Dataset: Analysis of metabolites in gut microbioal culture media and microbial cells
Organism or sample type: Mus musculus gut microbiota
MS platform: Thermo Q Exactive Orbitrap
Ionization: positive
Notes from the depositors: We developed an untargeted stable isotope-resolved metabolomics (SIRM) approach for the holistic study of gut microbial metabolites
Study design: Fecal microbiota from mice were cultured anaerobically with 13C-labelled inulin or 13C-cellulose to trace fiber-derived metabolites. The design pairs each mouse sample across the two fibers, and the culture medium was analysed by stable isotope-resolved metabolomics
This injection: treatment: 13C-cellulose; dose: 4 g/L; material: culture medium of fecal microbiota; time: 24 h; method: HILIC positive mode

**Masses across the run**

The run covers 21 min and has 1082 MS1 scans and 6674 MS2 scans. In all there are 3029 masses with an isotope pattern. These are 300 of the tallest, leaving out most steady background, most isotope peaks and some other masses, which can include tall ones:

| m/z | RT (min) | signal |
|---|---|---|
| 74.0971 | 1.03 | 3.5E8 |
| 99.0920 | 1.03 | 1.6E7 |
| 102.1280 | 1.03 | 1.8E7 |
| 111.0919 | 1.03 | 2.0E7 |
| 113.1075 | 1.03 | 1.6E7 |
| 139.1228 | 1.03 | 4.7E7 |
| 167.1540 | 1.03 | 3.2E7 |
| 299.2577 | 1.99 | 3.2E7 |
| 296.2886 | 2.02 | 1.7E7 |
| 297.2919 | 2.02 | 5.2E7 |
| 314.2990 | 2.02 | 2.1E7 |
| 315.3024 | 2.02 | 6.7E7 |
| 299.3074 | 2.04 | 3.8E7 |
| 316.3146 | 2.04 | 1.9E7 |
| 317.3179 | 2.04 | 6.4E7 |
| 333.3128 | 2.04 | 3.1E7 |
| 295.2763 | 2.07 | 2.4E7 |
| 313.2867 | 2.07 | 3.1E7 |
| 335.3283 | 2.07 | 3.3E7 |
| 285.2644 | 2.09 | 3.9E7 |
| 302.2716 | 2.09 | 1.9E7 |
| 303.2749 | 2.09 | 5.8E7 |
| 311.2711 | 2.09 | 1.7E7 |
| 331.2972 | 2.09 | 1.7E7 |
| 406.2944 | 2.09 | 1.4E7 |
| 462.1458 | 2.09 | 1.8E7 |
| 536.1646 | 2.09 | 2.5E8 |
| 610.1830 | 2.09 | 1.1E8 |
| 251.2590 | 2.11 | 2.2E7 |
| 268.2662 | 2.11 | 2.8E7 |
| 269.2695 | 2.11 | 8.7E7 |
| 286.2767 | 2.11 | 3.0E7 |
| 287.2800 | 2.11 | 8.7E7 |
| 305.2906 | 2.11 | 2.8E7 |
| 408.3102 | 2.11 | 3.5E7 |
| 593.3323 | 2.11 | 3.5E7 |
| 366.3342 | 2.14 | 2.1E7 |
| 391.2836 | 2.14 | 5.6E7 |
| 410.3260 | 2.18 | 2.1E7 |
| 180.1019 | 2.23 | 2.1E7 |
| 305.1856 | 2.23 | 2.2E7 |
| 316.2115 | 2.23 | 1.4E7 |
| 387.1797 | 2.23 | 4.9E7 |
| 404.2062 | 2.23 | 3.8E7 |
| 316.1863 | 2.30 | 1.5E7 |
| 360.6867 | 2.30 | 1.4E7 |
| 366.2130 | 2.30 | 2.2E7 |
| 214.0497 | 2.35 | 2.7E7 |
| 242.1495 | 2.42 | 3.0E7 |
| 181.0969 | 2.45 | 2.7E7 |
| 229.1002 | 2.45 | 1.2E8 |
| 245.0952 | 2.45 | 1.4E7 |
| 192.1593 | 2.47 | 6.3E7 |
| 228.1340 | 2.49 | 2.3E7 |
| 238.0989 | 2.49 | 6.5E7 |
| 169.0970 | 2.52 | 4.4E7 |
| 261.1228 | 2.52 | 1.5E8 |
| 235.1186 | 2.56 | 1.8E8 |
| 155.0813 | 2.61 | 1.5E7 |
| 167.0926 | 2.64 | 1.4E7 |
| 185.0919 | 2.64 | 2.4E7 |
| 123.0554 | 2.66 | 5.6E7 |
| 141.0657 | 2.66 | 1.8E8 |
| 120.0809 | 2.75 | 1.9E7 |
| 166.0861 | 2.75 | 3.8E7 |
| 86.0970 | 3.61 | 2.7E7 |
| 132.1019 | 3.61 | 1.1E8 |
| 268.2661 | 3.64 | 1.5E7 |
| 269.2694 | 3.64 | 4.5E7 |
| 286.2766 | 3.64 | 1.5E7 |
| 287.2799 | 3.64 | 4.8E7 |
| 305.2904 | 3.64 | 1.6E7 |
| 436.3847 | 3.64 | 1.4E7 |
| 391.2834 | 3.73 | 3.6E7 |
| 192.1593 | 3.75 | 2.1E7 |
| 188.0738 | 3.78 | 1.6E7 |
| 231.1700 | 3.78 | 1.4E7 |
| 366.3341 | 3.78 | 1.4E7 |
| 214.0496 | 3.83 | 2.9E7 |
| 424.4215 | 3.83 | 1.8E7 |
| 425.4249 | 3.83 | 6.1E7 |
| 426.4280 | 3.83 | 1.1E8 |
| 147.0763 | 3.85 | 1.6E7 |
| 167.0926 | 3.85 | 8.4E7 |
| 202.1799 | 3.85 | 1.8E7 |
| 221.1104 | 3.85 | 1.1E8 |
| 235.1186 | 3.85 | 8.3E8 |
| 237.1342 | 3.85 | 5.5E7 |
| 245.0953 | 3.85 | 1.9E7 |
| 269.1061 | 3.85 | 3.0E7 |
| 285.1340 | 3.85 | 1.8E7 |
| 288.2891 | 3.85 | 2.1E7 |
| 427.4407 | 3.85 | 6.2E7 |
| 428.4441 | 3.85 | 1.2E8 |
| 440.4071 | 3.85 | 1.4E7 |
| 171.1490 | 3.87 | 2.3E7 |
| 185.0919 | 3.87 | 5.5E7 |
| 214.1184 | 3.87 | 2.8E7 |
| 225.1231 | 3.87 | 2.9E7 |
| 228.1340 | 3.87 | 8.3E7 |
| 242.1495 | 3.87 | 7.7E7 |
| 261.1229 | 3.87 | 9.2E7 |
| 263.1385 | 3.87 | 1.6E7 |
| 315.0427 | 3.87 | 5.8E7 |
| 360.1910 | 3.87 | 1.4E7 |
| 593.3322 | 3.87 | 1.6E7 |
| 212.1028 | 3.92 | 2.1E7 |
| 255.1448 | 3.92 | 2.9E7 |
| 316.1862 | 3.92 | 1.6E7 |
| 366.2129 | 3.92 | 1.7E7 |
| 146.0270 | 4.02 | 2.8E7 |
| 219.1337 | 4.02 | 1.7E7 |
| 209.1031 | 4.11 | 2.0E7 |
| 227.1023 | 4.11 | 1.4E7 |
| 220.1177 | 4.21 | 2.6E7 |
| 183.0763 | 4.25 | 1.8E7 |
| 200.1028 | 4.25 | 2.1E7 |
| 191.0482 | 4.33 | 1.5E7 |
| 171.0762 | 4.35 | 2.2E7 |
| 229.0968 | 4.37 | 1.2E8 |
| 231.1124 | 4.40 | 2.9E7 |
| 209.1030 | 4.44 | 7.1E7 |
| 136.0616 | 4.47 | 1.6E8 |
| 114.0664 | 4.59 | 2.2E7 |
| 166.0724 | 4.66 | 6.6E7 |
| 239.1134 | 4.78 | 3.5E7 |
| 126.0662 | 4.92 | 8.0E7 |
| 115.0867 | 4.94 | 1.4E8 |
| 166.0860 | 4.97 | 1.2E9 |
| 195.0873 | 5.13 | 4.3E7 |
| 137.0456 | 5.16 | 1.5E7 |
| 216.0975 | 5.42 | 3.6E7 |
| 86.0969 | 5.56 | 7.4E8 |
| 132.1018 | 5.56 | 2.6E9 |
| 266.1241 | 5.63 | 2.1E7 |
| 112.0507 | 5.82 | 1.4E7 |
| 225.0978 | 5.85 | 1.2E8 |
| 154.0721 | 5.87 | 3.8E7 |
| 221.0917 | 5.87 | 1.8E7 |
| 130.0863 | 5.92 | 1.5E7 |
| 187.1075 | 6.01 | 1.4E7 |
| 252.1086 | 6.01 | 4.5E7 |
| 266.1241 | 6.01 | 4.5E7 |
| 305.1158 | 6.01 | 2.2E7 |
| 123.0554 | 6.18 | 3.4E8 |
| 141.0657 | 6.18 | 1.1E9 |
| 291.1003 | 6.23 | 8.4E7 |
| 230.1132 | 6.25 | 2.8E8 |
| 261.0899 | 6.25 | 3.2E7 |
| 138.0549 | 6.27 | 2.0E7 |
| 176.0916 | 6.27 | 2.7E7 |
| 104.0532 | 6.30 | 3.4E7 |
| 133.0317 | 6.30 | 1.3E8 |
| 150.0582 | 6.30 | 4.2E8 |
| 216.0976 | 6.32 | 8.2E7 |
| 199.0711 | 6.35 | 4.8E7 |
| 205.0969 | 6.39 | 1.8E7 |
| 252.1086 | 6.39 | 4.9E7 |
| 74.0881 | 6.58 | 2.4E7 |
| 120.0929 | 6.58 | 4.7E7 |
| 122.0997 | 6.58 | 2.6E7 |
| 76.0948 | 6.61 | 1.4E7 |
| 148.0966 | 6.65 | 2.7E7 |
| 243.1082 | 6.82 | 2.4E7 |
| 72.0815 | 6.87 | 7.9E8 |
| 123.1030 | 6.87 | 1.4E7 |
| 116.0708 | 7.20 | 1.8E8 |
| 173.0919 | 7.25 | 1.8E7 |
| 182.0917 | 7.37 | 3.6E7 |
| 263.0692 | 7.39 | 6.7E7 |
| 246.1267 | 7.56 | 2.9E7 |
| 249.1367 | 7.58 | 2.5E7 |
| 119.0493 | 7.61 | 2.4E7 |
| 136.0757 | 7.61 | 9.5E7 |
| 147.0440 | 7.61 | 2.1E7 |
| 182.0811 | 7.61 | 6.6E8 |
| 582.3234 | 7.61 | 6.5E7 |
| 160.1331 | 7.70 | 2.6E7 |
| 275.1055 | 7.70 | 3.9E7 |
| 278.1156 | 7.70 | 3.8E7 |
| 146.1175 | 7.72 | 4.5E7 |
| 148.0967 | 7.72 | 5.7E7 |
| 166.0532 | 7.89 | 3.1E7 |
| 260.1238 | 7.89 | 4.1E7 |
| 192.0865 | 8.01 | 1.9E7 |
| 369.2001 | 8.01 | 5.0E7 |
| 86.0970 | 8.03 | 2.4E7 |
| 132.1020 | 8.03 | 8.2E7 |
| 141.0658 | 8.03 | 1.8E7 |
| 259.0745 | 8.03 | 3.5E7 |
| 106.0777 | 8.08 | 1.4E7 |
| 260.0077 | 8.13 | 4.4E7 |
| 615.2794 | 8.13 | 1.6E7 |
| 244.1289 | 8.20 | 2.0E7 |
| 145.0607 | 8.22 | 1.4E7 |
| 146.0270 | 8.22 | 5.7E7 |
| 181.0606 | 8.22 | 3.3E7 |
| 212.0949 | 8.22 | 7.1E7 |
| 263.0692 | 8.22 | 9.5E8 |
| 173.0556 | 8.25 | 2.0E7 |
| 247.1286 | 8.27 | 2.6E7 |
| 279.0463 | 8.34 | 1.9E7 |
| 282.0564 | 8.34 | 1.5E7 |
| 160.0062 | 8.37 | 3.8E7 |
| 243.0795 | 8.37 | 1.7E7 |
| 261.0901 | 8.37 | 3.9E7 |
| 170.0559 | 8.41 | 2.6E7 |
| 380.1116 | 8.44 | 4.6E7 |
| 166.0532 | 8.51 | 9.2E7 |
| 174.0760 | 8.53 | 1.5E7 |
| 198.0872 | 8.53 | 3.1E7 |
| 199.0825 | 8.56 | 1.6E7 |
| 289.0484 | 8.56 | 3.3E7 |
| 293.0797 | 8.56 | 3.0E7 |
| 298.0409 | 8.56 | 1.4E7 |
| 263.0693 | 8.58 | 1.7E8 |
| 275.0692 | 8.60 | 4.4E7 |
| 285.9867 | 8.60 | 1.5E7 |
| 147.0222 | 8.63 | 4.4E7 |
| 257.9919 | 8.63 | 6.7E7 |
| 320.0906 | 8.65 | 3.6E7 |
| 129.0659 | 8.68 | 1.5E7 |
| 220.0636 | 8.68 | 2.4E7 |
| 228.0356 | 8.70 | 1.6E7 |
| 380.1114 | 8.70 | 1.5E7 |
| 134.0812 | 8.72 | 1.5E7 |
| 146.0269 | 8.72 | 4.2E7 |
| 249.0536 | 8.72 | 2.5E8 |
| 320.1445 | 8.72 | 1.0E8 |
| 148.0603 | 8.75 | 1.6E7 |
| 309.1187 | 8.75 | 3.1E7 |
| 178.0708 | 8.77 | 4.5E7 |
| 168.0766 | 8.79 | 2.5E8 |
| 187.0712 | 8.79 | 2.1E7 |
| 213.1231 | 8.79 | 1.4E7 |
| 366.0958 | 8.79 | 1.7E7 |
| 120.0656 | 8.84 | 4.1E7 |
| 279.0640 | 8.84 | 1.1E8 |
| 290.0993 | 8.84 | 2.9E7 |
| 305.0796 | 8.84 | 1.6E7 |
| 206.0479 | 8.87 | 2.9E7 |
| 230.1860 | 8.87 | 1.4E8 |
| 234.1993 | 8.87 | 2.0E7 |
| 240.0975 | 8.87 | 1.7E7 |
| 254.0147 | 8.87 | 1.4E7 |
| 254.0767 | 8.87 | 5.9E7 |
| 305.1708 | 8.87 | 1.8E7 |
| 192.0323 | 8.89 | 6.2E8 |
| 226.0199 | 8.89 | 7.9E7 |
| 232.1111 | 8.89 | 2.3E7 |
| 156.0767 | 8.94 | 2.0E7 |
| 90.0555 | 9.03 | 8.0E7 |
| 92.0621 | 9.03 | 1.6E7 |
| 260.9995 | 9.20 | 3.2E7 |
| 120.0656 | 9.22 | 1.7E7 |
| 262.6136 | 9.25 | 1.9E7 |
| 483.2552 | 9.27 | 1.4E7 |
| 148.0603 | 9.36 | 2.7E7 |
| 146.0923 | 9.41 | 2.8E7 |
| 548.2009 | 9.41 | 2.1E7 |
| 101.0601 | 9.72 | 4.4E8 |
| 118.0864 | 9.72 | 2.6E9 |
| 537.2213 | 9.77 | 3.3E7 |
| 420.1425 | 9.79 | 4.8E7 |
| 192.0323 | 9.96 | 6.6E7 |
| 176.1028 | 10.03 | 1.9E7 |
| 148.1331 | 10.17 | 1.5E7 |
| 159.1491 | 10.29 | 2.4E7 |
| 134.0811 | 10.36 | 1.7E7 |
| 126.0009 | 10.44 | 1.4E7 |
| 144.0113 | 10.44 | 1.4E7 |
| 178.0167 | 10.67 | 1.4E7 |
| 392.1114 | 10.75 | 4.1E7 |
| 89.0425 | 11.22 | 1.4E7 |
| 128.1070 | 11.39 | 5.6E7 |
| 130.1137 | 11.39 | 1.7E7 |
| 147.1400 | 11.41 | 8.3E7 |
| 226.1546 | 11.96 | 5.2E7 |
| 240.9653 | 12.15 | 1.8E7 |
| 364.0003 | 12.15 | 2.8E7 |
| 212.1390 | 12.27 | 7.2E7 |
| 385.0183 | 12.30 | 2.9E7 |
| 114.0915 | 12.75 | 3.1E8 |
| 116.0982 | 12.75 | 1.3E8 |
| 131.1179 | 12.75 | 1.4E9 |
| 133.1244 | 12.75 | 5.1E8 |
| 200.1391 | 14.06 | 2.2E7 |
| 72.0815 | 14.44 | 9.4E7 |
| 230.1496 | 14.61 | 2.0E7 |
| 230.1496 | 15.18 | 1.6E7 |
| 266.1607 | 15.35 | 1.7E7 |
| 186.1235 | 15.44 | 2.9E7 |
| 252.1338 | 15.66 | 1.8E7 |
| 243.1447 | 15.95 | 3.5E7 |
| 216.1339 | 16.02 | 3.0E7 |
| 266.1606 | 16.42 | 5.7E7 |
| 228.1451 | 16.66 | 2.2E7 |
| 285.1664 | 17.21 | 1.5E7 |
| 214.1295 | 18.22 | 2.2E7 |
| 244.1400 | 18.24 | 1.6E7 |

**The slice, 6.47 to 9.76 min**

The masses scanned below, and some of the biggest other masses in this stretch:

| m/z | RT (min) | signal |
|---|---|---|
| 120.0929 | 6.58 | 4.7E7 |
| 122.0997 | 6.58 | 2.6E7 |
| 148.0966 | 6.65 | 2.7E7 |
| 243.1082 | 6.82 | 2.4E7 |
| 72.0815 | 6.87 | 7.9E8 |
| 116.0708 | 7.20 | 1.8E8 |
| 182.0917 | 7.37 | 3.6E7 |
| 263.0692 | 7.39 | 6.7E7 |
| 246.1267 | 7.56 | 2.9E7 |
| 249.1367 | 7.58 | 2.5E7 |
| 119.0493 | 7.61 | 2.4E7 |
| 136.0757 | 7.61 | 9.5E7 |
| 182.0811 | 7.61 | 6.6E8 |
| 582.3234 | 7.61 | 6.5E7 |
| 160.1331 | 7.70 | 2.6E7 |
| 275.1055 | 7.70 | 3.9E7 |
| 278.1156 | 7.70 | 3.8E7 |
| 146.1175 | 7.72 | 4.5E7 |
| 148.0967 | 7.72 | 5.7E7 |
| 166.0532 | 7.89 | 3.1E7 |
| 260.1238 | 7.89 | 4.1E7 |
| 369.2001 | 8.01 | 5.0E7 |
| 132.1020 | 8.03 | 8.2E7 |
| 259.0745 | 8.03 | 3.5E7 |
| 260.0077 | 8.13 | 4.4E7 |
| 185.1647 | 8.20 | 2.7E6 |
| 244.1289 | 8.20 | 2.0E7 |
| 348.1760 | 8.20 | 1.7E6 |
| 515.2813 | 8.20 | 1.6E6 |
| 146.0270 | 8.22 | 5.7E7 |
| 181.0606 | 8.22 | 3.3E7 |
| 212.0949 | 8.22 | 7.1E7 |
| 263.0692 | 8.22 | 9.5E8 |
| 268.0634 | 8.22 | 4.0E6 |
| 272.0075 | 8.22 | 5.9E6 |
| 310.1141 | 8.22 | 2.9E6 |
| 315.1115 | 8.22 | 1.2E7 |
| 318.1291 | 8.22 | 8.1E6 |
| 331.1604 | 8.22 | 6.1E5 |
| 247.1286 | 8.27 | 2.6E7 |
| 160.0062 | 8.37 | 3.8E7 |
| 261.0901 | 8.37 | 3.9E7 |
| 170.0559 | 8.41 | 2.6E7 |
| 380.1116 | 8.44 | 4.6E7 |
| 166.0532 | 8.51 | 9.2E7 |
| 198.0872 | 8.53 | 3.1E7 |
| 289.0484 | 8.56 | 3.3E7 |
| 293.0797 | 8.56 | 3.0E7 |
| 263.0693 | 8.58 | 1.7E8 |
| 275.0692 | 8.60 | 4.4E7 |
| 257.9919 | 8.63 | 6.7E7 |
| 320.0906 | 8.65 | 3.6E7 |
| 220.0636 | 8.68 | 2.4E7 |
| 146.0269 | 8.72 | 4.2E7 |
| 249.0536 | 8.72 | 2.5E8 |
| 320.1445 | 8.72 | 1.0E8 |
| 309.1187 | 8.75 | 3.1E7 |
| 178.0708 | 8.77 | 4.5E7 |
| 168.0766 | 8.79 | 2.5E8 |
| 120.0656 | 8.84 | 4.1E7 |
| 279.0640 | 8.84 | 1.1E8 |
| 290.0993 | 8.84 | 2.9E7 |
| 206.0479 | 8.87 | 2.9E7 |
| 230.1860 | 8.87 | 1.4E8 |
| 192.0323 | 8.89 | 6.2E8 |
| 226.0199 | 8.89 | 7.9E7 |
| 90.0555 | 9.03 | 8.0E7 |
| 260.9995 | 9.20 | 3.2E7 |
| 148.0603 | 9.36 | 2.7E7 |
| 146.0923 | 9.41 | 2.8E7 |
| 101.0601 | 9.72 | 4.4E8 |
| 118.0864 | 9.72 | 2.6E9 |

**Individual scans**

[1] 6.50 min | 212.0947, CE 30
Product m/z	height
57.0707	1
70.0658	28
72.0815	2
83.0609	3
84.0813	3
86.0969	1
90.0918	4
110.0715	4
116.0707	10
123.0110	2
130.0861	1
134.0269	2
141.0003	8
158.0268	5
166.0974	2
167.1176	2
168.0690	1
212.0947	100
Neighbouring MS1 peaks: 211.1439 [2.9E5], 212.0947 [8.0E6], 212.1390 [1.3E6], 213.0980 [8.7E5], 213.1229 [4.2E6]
Best ion formula, uncertain: C7H18NO4S+. Estimated probability 0.53.
Fragment ions: 70.0658 C4H8N+; 72.0815 C4H10N+ loss of C3H8O4S; 84.0813 C5H10N+; 90.0918 C4H12NO+ loss of C3H6O3S; 116.0707 C5H10NO2+; 123.0110 C3H7O3S+ loss of C4H11NO; 134.0269 C4H8NO2S+; 212.0947 C7H18NO4S+ (precursor)

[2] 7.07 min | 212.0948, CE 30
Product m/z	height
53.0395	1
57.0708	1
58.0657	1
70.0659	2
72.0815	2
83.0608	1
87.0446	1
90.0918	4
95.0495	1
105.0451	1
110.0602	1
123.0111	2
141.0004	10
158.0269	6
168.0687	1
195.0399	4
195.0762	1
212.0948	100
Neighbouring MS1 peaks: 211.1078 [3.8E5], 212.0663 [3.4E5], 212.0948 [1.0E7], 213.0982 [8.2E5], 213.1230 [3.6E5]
Best ion formula, uncertain: C7H18NO4S+.

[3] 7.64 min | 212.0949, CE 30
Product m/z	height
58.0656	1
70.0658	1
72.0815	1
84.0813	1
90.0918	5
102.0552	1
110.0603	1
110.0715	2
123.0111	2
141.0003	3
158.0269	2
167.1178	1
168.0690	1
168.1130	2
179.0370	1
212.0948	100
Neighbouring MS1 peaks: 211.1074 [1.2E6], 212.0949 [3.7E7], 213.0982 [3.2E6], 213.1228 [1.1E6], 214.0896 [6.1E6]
Tentatively C[N+](C)(CCO)CCCS(=O)(=O)[O-] (C7H17NO4S, [M+H]+). Estimated probability 0.62. Class: Organic sulfonic acids and derivatives.
Candidates for C7H17NO4S [M+H]+, with the chance of each: C[N+](C)(CCO)CCCS(=O)(=O)[O-] (62%); something else (38%)
Fragment ions: 58.0656 C3H8N+ loss of C4H10O4S; 70.0658 C4H8N+; 72.0815 C4H10N+ loss of C3H8O4S; 84.0813 C5H10N+; 90.0918 C4H12NO+ loss of C3H6O3S; 102.0552 C4H8NO2+; 110.0603 C6H8NO+; 123.0111 C3H7O3S+ loss of C4H11NO; 168.0690 C5H14NO3S+ loss of C2H4O; 212.0948 C7H18NO4S+ (precursor)

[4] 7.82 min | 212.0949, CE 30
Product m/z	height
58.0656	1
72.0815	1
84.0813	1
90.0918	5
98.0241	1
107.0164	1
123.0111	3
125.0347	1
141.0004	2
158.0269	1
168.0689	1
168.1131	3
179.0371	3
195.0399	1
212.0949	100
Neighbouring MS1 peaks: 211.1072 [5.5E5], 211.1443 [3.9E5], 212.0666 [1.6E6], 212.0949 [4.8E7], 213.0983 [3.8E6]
Tentatively C[N+](C)(CCO)CCCS(=O)(=O)[O-] (C7H17NO4S, [M+H]+). Estimated probability 0.63. Class: Organic sulfonic acids and derivatives.
Candidates for C7H17NO4S [M+H]+, with the chance of each: C[N+](C)(CCO)CCCS(=O)(=O)[O-] (63%); something else (37%)
Fragment ions: 58.0656 C3H8N+ loss of C4H10O4S; 72.0815 C4H10N+ loss of C3H8O4S; 84.0813 C5H10N+; 90.0918 C4H12NO+ loss of C3H6O3S; 98.0241 C4H4NO2+; 107.0164 C3H7O2S+ loss of C4H11NO2; 123.0111 C3H7O3S+ loss of C4H11NO; 168.0689 C5H14NO3S+ loss of C2H4O; 212.0949 C7H18NO4S+ (precursor)

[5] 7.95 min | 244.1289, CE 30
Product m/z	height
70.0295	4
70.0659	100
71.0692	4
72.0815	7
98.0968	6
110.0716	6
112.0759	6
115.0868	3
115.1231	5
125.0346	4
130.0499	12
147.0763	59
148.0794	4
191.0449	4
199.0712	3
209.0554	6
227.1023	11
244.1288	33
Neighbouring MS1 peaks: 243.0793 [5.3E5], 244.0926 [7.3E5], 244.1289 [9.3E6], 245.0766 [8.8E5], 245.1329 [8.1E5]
[M+H]+ of C10H17N3O4; a weak lead is Pro-Gln, NC(=O)CCC(NC(=O)C1CCCN1)C(=O)O or something close to it. Estimated probability 0.58. Class: Carboxylic acids and derivatives.
Fragment ions: 70.0659 C4H8N+ loss of C6H10N2O4; 72.0815 C4H10N+ loss of C6H8N2O4; 98.0968 C6H12N+ loss of C4H6N2O4; 110.0716 C5H8N3+ loss of C5H10O4; 112.0759 C6H10NO+ loss of C4H8N2O3; 115.1231 C6H15N2+ loss of C4H3NO4; 125.0346 C5H5N2O2+ loss of C5H13NO2; 130.0499 C5H8NO3+ loss of C5H10N2O; 147.0763 C5H11N2O3+ loss of C5H7NO; 227.1023 C10H15N2O4+ loss of NH3; 244.1288 C10H18N3O4+ (precursor)

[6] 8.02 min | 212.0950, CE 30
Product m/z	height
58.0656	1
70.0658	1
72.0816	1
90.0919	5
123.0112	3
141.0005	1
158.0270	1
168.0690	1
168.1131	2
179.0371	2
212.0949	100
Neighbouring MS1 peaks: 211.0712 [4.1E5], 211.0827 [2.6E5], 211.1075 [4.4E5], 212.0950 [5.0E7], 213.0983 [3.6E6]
Tentatively C[N+](C)(CCO)CCCS(=O)(=O)[O-] (C7H17NO4S, [M+H]+). Estimated probability 0.63. Class: Organic sulfonic acids and derivatives.
Candidates for C7H17NO4S [M+H]+, with the chance of each: C[N+](C)(CCO)CCCS(=O)(=O)[O-] (63%); something else (37%)
Fragment ions: 58.0656 C3H8N+ loss of C4H10O4S; 70.0658 C4H8N+; 72.0816 C4H10N+ loss of C3H8O4S; 90.0919 C4H12NO+ loss of C3H6O3S; 123.0112 C3H7O3S+ loss of C4H11NO; 168.0690 C5H14NO3S+ loss of C2H4O; 212.0949 C7H18NO4S+ (precursor)

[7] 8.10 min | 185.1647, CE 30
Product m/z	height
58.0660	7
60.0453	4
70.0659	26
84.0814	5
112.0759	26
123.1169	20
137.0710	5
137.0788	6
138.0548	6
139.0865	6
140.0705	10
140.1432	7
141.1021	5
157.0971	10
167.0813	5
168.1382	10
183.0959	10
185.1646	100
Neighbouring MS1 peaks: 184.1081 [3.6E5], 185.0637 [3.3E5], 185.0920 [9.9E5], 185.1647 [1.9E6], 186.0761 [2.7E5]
Best ion formula, uncertain: C10H21N2O+. Estimated probability 0.88.
Fragment ions: 58.0660 C3H8N+ loss of C7H13NO; 60.0453 C2H6NO+ loss of C8H15N; 70.0659 C4H8N+ loss of C6H13NO; 84.0814 C5H10N+ loss of C5H11NO; 112.0759 C6H10NO+ loss of C4H11N; 123.1169 C9H15+ loss of CH6N2O; 140.1432 C9H18N+ loss of CH3NO; 141.1021 C7H13N2O+ loss of C3H8; 168.1382 C10H18NO+ loss of NH3; 185.1646 C10H21N2O+ (precursor)

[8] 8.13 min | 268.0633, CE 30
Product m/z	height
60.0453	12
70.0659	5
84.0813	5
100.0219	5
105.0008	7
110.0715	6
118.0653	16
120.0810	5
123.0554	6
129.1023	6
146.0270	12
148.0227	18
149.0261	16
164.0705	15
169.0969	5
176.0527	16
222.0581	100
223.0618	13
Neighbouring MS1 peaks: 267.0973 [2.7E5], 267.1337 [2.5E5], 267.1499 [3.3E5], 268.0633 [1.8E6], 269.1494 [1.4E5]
Ion C12H14NO4S+, likely [M+H]+ of C12H13NO4S; structure open. Estimated probability 0.90. Class: Carboxylic acids and derivatives.
Candidates for C12H13NO4S [M+H]+, with the chance of each: O=C(O)C1CSC(Cc2ccccc2)(C(=O)O)N1 (in silico) (17%); O=C(O)C1CSC(C(C(=O)O)c2ccccc2)N1 (3%); something else (80%)
Fragment ions: 60.0453 C2H6NO+; 70.0659 C4H8N+ loss of C8H6O4S; 84.0813 C5H10N+ loss of C7H4O4S; 100.0219 C4H6NS+ loss of C8H8O4; 105.0008 C3H5O2S+ loss of C9H9NO2; 118.0653 C8H8N+ loss of C4H6O4S; 120.0810 C8H10N+ loss of C4H4O4S; 146.0270 C5H8NO2S+ loss of C7H6O2; 148.0227 C8H6NS+ loss of C4H8O4; 164.0705 C9H10NO2+ loss of C3H4O2S; 176.0527 C10H10NS+ loss of C2H4O4; 222.0581 C11H12NO2S+ loss of CH2O2

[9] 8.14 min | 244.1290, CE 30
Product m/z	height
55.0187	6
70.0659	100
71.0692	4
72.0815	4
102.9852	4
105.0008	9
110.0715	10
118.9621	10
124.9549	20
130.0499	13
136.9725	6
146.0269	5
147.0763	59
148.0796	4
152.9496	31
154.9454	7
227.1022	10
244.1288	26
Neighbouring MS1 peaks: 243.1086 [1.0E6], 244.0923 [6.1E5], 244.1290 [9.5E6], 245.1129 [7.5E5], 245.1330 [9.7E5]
[M+H]+ of C10H17N3O4; a weak lead is Pro-Gln, NC(=O)CCC(NC(=O)C1CCCN1)C(=O)O or something close to it. Estimated probability 0.56. Class: Carboxylic acids and derivatives.
Fragment ions: 55.0187 C3H3O+ loss of C7H15N3O3; 70.0659 C4H8N+ loss of C6H10N2O4; 110.0715 C5H8N3+ loss of C5H10O4; 130.0499 C5H8NO3+ loss of C5H10N2O; 147.0763 C5H11N2O3+ loss of C5H7NO; 227.1022 C10H15N2O4+ loss of NH3; 244.1288 C10H18N3O4+ (precursor)

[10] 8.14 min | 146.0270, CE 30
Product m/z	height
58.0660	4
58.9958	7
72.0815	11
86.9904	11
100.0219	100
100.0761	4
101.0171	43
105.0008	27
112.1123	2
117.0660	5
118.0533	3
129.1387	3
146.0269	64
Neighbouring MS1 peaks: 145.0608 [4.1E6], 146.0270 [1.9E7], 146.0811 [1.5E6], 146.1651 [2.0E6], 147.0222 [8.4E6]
Ion C5H8NO2S+, likely [M+H]+ of C5H7NO2S; structure open. Estimated probability 0.72. Class: Carboxylic acids and derivatives.
Candidates, with the chance of each: 2-methyl-4,5-dihydro-1,3-thiazole-4-carboxylic acid, CC1=NC(C(=O)O)CS1 as [M+H]+ (15%); N-acetyl-l-cysteine, CC(=O)NC(CS)C(=O)O as [M+H-H2O]+ (7%); 2-(ethynylamino)-3-sulfanylpropanoic acid, C#CNC(CS)C(=O)O as [M+H]+ (4%); 3,4-dihydro-2H-1,4-thiazine-3-carboxylic acid, O=C(O)C1CSC=CN1 as [M+H]+ (in silico) (3%); something else (71%)
Fragment ions: 58.9958 C2H3S+ loss of C3H5NO2; 86.9904 C3H3OS+ loss of C2H5NO; 100.0219 C4H6NS+ loss of CH2O2; 105.0008 C3H5O2S+ loss of C2H3N; 146.0269 C5H8NO2S+ (precursor)

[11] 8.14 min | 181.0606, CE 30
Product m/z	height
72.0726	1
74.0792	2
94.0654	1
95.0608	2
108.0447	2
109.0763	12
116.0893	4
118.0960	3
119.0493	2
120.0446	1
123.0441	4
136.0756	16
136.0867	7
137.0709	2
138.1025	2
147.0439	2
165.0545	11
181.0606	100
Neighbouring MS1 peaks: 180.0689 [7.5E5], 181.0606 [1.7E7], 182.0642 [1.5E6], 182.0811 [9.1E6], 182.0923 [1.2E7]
Ion formula C8H9N2O3+; adduct and structure open. Another ion of the same compound would help confirm this.

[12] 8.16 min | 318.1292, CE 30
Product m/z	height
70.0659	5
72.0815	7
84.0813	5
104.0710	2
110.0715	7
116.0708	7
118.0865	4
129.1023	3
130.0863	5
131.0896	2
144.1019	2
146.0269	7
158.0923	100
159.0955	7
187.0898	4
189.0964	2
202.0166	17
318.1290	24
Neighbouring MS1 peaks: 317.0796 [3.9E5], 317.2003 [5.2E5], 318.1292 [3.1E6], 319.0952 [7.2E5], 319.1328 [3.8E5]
Tentative formulas, best first: C12H20N3O7+, score 0.71. The first would be C12H19N3O7 as [M+H]+. Under C12H20N3O7+: assigned product ions: 158.0923 C6H12N3O2+, 130.0863 C6H12NO2+, 116.0708 C5H10NO2+, 110.0715 C5H8N3+, 84.0813 C5H10N+, 72.0815 C4H10N+, 70.0659 C4H8N+.

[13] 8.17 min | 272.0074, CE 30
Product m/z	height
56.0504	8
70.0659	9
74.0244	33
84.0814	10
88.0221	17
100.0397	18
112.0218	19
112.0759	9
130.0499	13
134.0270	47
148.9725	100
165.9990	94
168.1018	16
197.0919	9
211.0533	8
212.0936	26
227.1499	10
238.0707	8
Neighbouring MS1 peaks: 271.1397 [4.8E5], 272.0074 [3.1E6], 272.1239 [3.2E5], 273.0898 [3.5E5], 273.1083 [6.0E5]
Low-mass fragments fit 130.0499 C5H8NO3+, 100.0397 C4H6NO2+, 74.0244 C2H4NO2+, 70.0659 C4H8N+, 56.0504 C3H6N+. Tentative formulas, best first: C6H10NO9S+, score 0.35.

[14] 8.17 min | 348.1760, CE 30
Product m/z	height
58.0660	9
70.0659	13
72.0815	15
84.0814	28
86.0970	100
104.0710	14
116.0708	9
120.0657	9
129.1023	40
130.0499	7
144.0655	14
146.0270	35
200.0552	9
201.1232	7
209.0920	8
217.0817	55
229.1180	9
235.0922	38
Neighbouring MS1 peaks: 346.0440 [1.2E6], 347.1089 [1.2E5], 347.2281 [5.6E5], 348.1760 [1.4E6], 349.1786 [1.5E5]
Ion C14H26N3O7+, likely [M+H]+ of C14H25N3O7; structure open. Estimated probability 0.97. Class: Carboxylic acids and derivatives.
Fragment ions: 58.0660 C3H8N+; 70.0659 C4H8N+; 72.0815 C4H10N+; 84.0814 C5H10N+; 86.0970 C5H12N+; 104.0710 C4H10NO2+; 116.0708 C5H10NO2+; 120.0657 C4H10NO3+; 129.1023 C6H13N2O+; 130.0499 C5H8NO3+; 144.0655 C6H10NO3+; 200.0552 C8H10NO5+ loss of C6H16N2O2; 201.1232 C9H17N2O3+ loss of C5H9NO4; 217.0817 C8H13N2O5+ loss of C6H13NO2; 229.1180 C10H17N2O4+ loss of C4H9NO3; 235.0922 C8H15N2O6+ loss of C6H11NO

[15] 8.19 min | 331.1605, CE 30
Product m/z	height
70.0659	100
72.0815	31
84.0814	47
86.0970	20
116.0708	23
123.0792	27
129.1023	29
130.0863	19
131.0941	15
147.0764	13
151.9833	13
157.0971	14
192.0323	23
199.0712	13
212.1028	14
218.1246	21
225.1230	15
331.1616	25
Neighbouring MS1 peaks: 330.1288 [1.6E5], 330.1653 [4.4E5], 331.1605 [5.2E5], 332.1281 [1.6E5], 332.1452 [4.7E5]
Best ion formula, uncertain: C13H23N4O6+. The call may need more than this one scan. Estimated probability 0.66.
Fragment ions: 70.0659 C4H8N+; 72.0815 C4H10N+; 84.0814 C5H10N+; 86.0970 C5H12N+; 116.0708 C5H10NO2+; 123.0792 C6H9N3+•; 129.1023 C6H13N2O+; 130.0863 C6H12NO2+; 147.0764 C5H11N2O3+ loss of C8H12N2O3; 157.0971 C7H13N2O2+ loss of C6H10N2O4; 199.0712 C8H11N2O4+ loss of C5H12N2O2; 212.1028 C9H14N3O3+ loss of C4H9NO3; 225.1230 C11H17N2O3+ loss of C2H6N2O3; 331.1616 C13H23N4O6+ (precursor)

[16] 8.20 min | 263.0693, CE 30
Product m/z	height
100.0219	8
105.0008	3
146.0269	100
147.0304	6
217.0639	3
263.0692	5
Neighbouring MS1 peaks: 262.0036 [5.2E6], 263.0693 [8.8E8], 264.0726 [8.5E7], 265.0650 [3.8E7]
Ion C9H15N2O5S+, likely [M+H]+ of C9H14N2O5S; structure open. Estimated probability 0.99. Class: Carboxylic acids and derivatives.
Candidates for C9H14N2O5S [M+H]+, with the chance of each: CC(NC(=O)C1(C)NC(C(=O)O)CS1)C(=O)O (in silico) (19%); something else (81%)
Fragment ions: 100.0219 C4H6NS+ loss of C5H9NO5; 146.0269 C5H8NO2S+ loss of C4H7NO3; 263.0692 C9H15N2O5S+ (precursor)

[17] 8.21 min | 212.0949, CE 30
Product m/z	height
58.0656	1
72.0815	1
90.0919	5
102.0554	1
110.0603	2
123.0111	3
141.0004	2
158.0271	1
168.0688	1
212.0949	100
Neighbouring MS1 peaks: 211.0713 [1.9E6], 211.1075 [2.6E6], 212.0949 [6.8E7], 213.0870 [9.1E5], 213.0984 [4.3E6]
Ion C7H18NO4S+, likely [M+H]+ of C7H17NO4S; structure open. Estimated probability 0.77. Class: Organic sulfonic acids and derivatives.
Candidates for C7H17NO4S [M+H]+, with the chance of each: C[N+](C)(CCO)CCCS(=O)(=O)[O-] (35%); something else (65%)
Fragment ions: 58.0656 C3H8N+ loss of C4H10O4S; 72.0815 C4H10N+ loss of C3H8O4S; 90.0919 C4H12NO+ loss of C3H6O3S; 102.0554 C4H8NO2+; 110.0603 C6H8NO+; 123.0111 C3H7O3S+ loss of C4H11NO; 168.0688 C5H14NO3S+ loss of C2H4O; 212.0949 C7H18NO4S+ (precursor)

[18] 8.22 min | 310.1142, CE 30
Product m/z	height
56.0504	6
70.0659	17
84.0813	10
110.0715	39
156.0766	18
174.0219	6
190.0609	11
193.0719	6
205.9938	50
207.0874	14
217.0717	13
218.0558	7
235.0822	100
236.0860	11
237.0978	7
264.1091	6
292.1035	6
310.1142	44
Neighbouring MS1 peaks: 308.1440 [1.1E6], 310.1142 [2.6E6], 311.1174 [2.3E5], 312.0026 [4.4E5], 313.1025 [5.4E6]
Ion C12H16N5O5+, likely [M+H]+ of C12H15N5O5; structure open. Estimated probability 0.84.
Fragment ions: 56.0504 C3H6N+; 70.0659 C4H8N+; 84.0813 C5H10N+; 110.0715 C5H8N3+; 156.0766 C6H10N3O2+ loss of C6H6N2O3; 190.0609 C9H8N3O2+ loss of C3H8N2O3; 193.0719 C8H9N4O2+ loss of C4H7NO3; 207.0874 C9H11N4O2+ loss of C3H5NO3; 217.0717 C10H9N4O2+ loss of C2H7NO3; 218.0558 C10H8N3O3+ loss of C2H8N2O2; 235.0822 C10H11N4O3+ loss of C2H5NO2; 237.0978 C10H13N4O3+ loss of C2H3NO2; 264.1091 C11H14N5O3+ loss of CH2O2; 292.1035 C12H14N5O4+ loss of H2O; 310.1142 C12H16N5O5+ (precursor)

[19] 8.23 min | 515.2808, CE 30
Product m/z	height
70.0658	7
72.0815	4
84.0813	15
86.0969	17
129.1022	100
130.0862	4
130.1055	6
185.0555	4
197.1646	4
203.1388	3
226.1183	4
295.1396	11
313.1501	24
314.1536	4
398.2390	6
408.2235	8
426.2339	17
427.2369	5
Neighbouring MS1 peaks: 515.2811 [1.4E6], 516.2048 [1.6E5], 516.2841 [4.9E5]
Low-mass fragments fit 86.0969 C5H12N+, 84.0813 C5H10N+, 70.0658 C4H8N+. Commonly read as 86.0969 (leucine or isoleucine immonium), 84.0813 (lysine or pipecolate immonium), though other structures fit.

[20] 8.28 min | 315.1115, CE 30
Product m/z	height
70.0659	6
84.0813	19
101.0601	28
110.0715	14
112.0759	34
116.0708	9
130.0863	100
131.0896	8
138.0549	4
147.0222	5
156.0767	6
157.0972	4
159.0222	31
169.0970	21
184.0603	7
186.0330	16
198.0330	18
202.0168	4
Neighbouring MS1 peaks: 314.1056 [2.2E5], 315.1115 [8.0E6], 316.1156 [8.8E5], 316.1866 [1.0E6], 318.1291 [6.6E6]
Best ion formula, uncertain: C12H19N4O4S+. Estimated probability 0.57.
Fragment ions: 70.0659 C4H8N+; 84.0813 C5H10N+; 101.0601 C5H9O2+; 110.0715 C5H8N3+; 112.0759 C6H10NO+; 116.0708 C5H10NO2+ loss of C7H9N3O2S; 130.0863 C6H12NO2+ loss of C6H7N3O2S; 138.0549 C7H8NO2+ loss of C5H11N3O2S; 147.0222 C4H7N2O2S+ loss of C8H12N2O2; 156.0767 C6H10N3O2+ loss of C6H9NO2S; 157.0972 C7H13N2O2+ loss of C5H6N2O2S; 159.0222 C5H7N2O2S+ loss of C7H12N2O2; 169.0970 C8H13N2O2+ loss of C4H6N2O2S; 184.0603 C8H10NO4+ loss of C4H9N3S; 186.0330 C6H8N3O2S+ loss of C6H11NO2; 198.0330 C7H8N3O2S+ loss of C5H11NO2; 202.0168 C7H8NO4S+ loss of C5H11N3

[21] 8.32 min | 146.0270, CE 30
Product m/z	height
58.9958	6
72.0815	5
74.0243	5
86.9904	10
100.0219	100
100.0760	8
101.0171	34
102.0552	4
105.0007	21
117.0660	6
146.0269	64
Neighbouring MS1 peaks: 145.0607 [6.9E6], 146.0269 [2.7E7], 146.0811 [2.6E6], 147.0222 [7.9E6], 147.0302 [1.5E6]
Comes out with scan 16, which has this ion among its fragments, so it may be a piece formed before the scan. Without that clue: Ion C5H8NO2S+, likely [M+H]+ of C5H7NO2S; structure open. Estimated probability 0.72. Class: Carboxylic acids and derivatives.
Candidates, with the chance of each: 2-methyl-4,5-dihydro-1,3-thiazole-4-carboxylic acid, CC1=NC(C(=O)O)CS1 as [M+H]+ (15%); N-acetyl-l-cysteine, CC(=O)NC(CS)C(=O)O as [M+H-H2O]+ (7%); 2-(ethynylamino)-3-sulfanylpropanoic acid, C#CNC(CS)C(=O)O as [M+H]+ (4%); 3,4-dihydro-2H-1,4-thiazine-3-carboxylic acid, O=C(O)C1CSC=CN1 as [M+H]+ (in silico) (3%); something else (71%)
Fragment ions: 58.9958 C2H3S+ loss of C3H5NO2; 74.0243 C2H4NO2+ loss of C3H4S; 86.9904 C3H3OS+ loss of C2H5NO; 100.0219 C4H6NS+ loss of CH2O2; 102.0552 C4H8NO2+ loss of CS; 105.0007 C3H5O2S+ loss of C2H3N; 146.0269 C5H8NO2S+ (precursor)

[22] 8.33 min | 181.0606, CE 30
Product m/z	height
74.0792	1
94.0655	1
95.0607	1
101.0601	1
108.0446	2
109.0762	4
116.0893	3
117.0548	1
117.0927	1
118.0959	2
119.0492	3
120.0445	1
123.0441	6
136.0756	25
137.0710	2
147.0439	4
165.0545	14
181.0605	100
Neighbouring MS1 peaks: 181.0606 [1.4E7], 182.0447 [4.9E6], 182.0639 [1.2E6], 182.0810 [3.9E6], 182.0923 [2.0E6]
Ion formula C8H9N2O3+; adduct and structure open. Another ion of the same compound would help confirm this.

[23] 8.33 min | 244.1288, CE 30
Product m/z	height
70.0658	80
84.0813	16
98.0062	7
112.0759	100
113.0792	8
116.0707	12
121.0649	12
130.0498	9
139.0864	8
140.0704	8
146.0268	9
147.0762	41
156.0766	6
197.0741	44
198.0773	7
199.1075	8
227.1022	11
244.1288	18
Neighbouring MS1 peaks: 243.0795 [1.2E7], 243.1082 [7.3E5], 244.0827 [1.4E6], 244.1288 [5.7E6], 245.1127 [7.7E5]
Ion formula C10H18N3O4+; adduct and structure open. Estimated probability 1.00. Class: Carboxylic acids and derivatives.
Fragment ions: 70.0658 C4H8N+ loss of C6H10N2O4; 84.0813 C5H10N+ loss of C5H8N2O4; 112.0759 C6H10NO+ loss of C4H8N2O3; 116.0707 C5H10NO2+ loss of C5H8N2O2; 121.0649 C8H9O+ loss of C2H9N3O3; 130.0498 C5H8NO3+ loss of C5H10N2O; 139.0864 C7H11N2O+ loss of C3H7NO3; 140.0704 C7H10NO2+ loss of C3H8N2O2; 147.0762 C5H11N2O3+ loss of C5H7NO; 156.0766 C6H10N3O2+ loss of C4H8O2; 199.1075 C9H15N2O3+ loss of CH3NO; 227.1022 C10H15N2O4+ loss of NH3; 244.1288 C10H18N3O4+ (precursor)

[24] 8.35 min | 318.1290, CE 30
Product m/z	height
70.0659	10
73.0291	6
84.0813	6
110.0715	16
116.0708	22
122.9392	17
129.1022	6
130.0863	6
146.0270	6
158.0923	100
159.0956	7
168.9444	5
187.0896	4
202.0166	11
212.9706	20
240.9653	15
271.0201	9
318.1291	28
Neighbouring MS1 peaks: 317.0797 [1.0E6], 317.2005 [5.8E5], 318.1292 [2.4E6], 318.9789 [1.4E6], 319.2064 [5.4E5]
Low-mass fragments fit 158.0923 C6H12N3O2+, 116.0708 C5H10NO2+, 84.0813 C5H10N+, 73.0291 C3H5O2+, 70.0659 C4H8N+. Tentative formulas, best first: C12H20N3O7+, score 0.33.

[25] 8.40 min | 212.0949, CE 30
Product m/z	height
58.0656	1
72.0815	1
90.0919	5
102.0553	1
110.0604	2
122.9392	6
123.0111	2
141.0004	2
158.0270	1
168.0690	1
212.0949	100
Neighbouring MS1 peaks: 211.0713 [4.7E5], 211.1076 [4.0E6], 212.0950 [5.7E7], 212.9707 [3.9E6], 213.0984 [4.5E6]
Ion formula C7H18NO4S+; adduct and structure open. Estimated probability 0.99. Class: Organic sulfonic acids and derivatives.
Candidates for C7H17NO4S [M+H]+, with the chance of each: C[N+](C)(CCO)CCCS(=O)(=O)[O-] (18%); something else (82%)
Fragment ions: 58.0656 C3H8N+ loss of C4H10O4S; 72.0815 C4H10N+ loss of C3H8O4S; 90.0919 C4H12NO+ loss of C3H6O3S; 102.0553 C4H8NO2+; 110.0604 C6H8NO+; 123.0111 C3H7O3S+ loss of C4H11NO; 168.0690 C5H14NO3S+ loss of C2H4O; 212.0949 C7H18NO4S+ (precursor)

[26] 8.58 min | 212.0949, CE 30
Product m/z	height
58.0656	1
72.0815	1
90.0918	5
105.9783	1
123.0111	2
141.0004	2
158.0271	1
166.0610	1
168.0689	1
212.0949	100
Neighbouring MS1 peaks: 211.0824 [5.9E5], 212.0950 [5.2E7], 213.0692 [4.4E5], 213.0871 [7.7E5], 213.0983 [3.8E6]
Best ion formula, uncertain: C7H18NO4S+. Estimated probability 0.78.
Candidates for C7H17NO4S [M+H]+, with the chance of each: C[N+](C)(CCO)CCCS(=O)(=O)[O-] (27%); CCN(CCO)CCCS(=O)(=O)O (in silico) (3%); something else (70%)
Fragment ions: 58.0656 C3H8N+ loss of C4H10O4S; 72.0815 C4H10N+ loss of C3H8O4S; 90.0918 C4H12NO+ loss of C3H6O3S; 123.0111 C3H7O3S+ loss of C4H11NO; 168.0689 C5H14NO3S+ loss of C2H4O; 212.0949 C7H18NO4S+ (precursor)

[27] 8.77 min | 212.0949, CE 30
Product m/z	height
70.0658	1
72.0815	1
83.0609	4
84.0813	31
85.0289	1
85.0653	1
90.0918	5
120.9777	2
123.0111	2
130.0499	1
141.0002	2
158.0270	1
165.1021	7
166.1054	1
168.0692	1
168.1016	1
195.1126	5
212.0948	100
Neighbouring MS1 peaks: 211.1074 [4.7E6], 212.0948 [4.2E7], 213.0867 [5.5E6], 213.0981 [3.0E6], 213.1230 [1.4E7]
Tentatively C[N+](C)(CCO)CCCS(=O)(=O)[O-] (C7H17NO4S, [M+H]+). Estimated probability 0.53. Class: Organic sulfonic acids and derivatives. This scan alone may not settle the call.
Candidates for C7H17NO4S [M+H]+, with the chance of each: C[N+](C)(CCO)CCCS(=O)(=O)[O-] (53%); something else (47%)
Fragment ions: 72.0815 C4H10N+ loss of C3H8O4S; 84.0813 C5H10N+; 90.0918 C4H12NO+ loss of C3H6O3S; 123.0111 C3H7O3S+ loss of C4H11NO; 130.0499 C5H8NO3+; 212.0948 C7H18NO4S+ (precursor)

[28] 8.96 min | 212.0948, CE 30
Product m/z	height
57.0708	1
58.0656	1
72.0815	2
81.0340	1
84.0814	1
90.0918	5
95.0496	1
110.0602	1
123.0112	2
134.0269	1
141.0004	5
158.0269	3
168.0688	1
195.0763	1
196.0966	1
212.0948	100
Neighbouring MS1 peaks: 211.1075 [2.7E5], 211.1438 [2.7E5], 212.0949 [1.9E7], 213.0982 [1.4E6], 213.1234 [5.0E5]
Best ion formula, uncertain: C7H18NO4S+. Estimated probability 0.78. Class: Organic sulfonic acids and derivatives.
Candidates for C7H17NO4S [M+H]+, with the chance of each: C[N+](C)(CCO)CCCS(=O)(=O)[O-] (28%); CCN(CCO)CCCS(=O)(=O)O (in silico) (3%); something else (69%)
Fragment ions: 57.0708 C4H9+ loss of C3H9NO4S; 58.0656 C3H8N+ loss of C4H10O4S; 72.0815 C4H10N+ loss of C3H8O4S; 81.0340 C5H5O+; 84.0814 C5H10N+; 90.0918 C4H12NO+ loss of C3H6O3S; 95.0496 C6H7O+; 110.0602 C6H8NO+; 123.0112 C3H7O3S+ loss of C4H11NO; 134.0269 C4H8NO2S+; 168.0688 C5H14NO3S+ loss of C2H4O; 212.0948 C7H18NO4S+ (precursor)

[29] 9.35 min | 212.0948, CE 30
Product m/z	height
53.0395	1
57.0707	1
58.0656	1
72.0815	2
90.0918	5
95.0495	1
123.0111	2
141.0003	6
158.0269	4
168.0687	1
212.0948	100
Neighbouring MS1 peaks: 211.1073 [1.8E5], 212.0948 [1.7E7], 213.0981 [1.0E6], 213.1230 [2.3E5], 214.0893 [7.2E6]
Best ion formula, uncertain: C7H18NO4S+. Estimated probability 0.78. Class: Organic sulfonic acids and derivatives.
Candidates for C7H17NO4S [M+H]+, with the chance of each: C[N+](C)(CCO)CCCS(=O)(=O)[O-] (29%); CCN(CCO)CCCS(=O)(=O)O (in silico) (3%); something else (68%)
Fragment ions: 53.0395 C4H5+; 57.0707 C4H9+ loss of C3H9NO4S; 58.0656 C3H8N+ loss of C4H10O4S; 72.0815 C4H10N+ loss of C3H8O4S; 90.0918 C4H12NO+ loss of C3H6O3S; 95.0495 C6H7O+; 123.0111 C3H7O3S+ loss of C4H11NO; 168.0687 C5H14NO3S+ loss of C2H4O; 212.0948 C7H18NO4S+ (precursor)

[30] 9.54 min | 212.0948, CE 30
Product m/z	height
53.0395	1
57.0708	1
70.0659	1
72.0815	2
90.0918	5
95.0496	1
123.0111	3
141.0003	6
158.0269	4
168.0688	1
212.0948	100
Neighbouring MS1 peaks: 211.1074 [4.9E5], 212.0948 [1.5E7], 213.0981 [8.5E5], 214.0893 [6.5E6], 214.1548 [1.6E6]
Best ion formula, uncertain: C7H18NO4S+. Estimated probability 0.78. Class: Organic sulfonic acids and derivatives.
Candidates for C7H17NO4S [M+H]+, with the chance of each: C[N+](C)(CCO)CCCS(=O)(=O)[O-] (29%); CCN(CCO)CCCS(=O)(=O)O (in silico) (3%); something else (68%)
Fragment ions: 53.0395 C4H5+; 57.0708 C4H9+ loss of C3H9NO4S; 70.0659 C4H8N+; 72.0815 C4H10N+ loss of C3H8O4S; 90.0918 C4H12NO+ loss of C3H6O3S; 95.0496 C6H7O+; 123.0111 C3H7O3S+ loss of C4H11NO; 168.0688 C5H14NO3S+ loss of C2H4O; 212.0948 C7H18NO4S+ (precursor)

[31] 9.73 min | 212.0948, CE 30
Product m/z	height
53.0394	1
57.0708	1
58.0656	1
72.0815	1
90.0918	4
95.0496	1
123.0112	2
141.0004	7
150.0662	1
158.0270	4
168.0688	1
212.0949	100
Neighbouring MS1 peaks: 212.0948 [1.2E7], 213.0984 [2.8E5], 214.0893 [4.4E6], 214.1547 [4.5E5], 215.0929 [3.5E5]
Best ion formula, uncertain: C7H18NO4S+.

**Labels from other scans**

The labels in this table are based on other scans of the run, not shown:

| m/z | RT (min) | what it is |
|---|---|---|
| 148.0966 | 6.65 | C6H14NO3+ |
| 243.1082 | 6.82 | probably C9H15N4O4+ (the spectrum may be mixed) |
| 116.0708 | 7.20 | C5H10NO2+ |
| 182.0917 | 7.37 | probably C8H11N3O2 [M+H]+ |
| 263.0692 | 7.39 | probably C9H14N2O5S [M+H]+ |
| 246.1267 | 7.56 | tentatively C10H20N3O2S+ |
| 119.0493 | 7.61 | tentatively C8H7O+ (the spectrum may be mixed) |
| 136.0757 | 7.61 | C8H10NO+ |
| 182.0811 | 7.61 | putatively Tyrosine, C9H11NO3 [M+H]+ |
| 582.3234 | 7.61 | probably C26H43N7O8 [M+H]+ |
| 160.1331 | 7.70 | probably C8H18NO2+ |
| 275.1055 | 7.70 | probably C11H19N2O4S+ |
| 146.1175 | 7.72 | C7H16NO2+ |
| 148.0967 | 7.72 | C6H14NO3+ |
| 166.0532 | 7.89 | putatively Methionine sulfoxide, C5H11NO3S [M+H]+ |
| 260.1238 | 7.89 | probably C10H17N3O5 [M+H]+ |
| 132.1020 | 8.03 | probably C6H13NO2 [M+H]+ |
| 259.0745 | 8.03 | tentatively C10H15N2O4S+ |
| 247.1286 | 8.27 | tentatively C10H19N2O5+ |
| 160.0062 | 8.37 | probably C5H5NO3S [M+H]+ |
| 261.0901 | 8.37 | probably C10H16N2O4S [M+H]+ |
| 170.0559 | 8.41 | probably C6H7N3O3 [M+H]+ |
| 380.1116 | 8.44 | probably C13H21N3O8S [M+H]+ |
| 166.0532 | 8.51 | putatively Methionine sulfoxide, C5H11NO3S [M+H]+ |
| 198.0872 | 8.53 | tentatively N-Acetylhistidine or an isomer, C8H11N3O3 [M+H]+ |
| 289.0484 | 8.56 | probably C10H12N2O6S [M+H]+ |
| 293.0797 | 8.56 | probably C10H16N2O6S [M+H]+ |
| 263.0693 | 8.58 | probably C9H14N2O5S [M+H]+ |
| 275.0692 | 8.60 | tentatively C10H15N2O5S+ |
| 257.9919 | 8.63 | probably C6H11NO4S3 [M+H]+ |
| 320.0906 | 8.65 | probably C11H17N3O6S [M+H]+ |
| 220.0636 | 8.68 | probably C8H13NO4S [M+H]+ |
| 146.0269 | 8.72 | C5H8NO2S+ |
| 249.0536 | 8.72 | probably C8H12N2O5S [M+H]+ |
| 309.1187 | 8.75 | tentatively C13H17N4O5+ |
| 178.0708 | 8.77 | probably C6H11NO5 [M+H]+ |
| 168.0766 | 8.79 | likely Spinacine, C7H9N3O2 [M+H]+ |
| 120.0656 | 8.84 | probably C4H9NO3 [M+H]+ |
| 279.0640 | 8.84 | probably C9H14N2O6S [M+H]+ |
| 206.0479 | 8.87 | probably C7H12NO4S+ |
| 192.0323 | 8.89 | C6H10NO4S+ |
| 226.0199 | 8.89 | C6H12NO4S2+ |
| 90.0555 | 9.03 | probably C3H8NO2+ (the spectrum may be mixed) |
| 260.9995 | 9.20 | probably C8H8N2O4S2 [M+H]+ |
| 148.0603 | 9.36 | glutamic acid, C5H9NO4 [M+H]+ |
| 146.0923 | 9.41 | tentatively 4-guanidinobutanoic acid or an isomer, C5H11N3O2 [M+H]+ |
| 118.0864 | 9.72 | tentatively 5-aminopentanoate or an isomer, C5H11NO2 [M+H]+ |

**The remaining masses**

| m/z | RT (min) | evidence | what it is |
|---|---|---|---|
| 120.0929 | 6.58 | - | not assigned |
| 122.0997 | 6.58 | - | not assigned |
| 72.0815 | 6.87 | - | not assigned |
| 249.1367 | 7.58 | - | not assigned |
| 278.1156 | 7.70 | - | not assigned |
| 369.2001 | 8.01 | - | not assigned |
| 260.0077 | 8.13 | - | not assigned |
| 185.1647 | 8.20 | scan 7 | tentatively C10H21N2O+ |
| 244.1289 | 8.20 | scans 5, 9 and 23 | tentatively Pro-Gln or an isomer, C10H17N3O4 [M+H]+ |
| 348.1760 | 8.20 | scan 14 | probably C14H25N3O7 [M+H]+ |
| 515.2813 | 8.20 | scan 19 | not assigned |
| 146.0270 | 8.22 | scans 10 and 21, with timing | C5H8NO2S+, probably an in-source fragment of the molecule that gives 263.0692 (C9H14N2O5S) |
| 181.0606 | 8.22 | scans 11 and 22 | probably C8H9N2O3+ |
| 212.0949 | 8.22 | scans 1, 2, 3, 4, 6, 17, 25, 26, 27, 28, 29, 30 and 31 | tentatively C[N+](C)(CCO)CCCS(=O)(=O)[O-], C7H17NO4S [M+H]+, usually a lab contaminant |
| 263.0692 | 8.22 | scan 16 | probably C9H14N2O5S [M+H]+ |
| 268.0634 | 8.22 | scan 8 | probably C12H13NO4S [M+H]+ |
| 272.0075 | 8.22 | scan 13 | not assigned |
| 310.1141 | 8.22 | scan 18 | probably C12H15N5O5 [M+H]+ |
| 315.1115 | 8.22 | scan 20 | tentatively C12H19N4O4S+ |
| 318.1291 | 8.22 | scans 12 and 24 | not assigned |
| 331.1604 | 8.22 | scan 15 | tentatively C13H23N4O6+ |
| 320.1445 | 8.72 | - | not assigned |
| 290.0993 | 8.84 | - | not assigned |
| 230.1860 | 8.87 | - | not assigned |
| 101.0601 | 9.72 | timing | probably [M+H-NH3]+ of the molecule that gives 118.0864 (tentatively 5-aminopentanoate or an isomer) |

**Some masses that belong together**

- At 8.22 min, 2 masses probably come from one molecule, C9H14N2O5S: 263.0692 [M+H]+ and 146.0270 fragment.
- At 9.72 min, 2 masses probably come from one molecule, tentatively 5-aminopentanoate or an isomer (C5H11NO2): 118.0864 [M+H]+ and 101.0601 [M+H-NH3]+.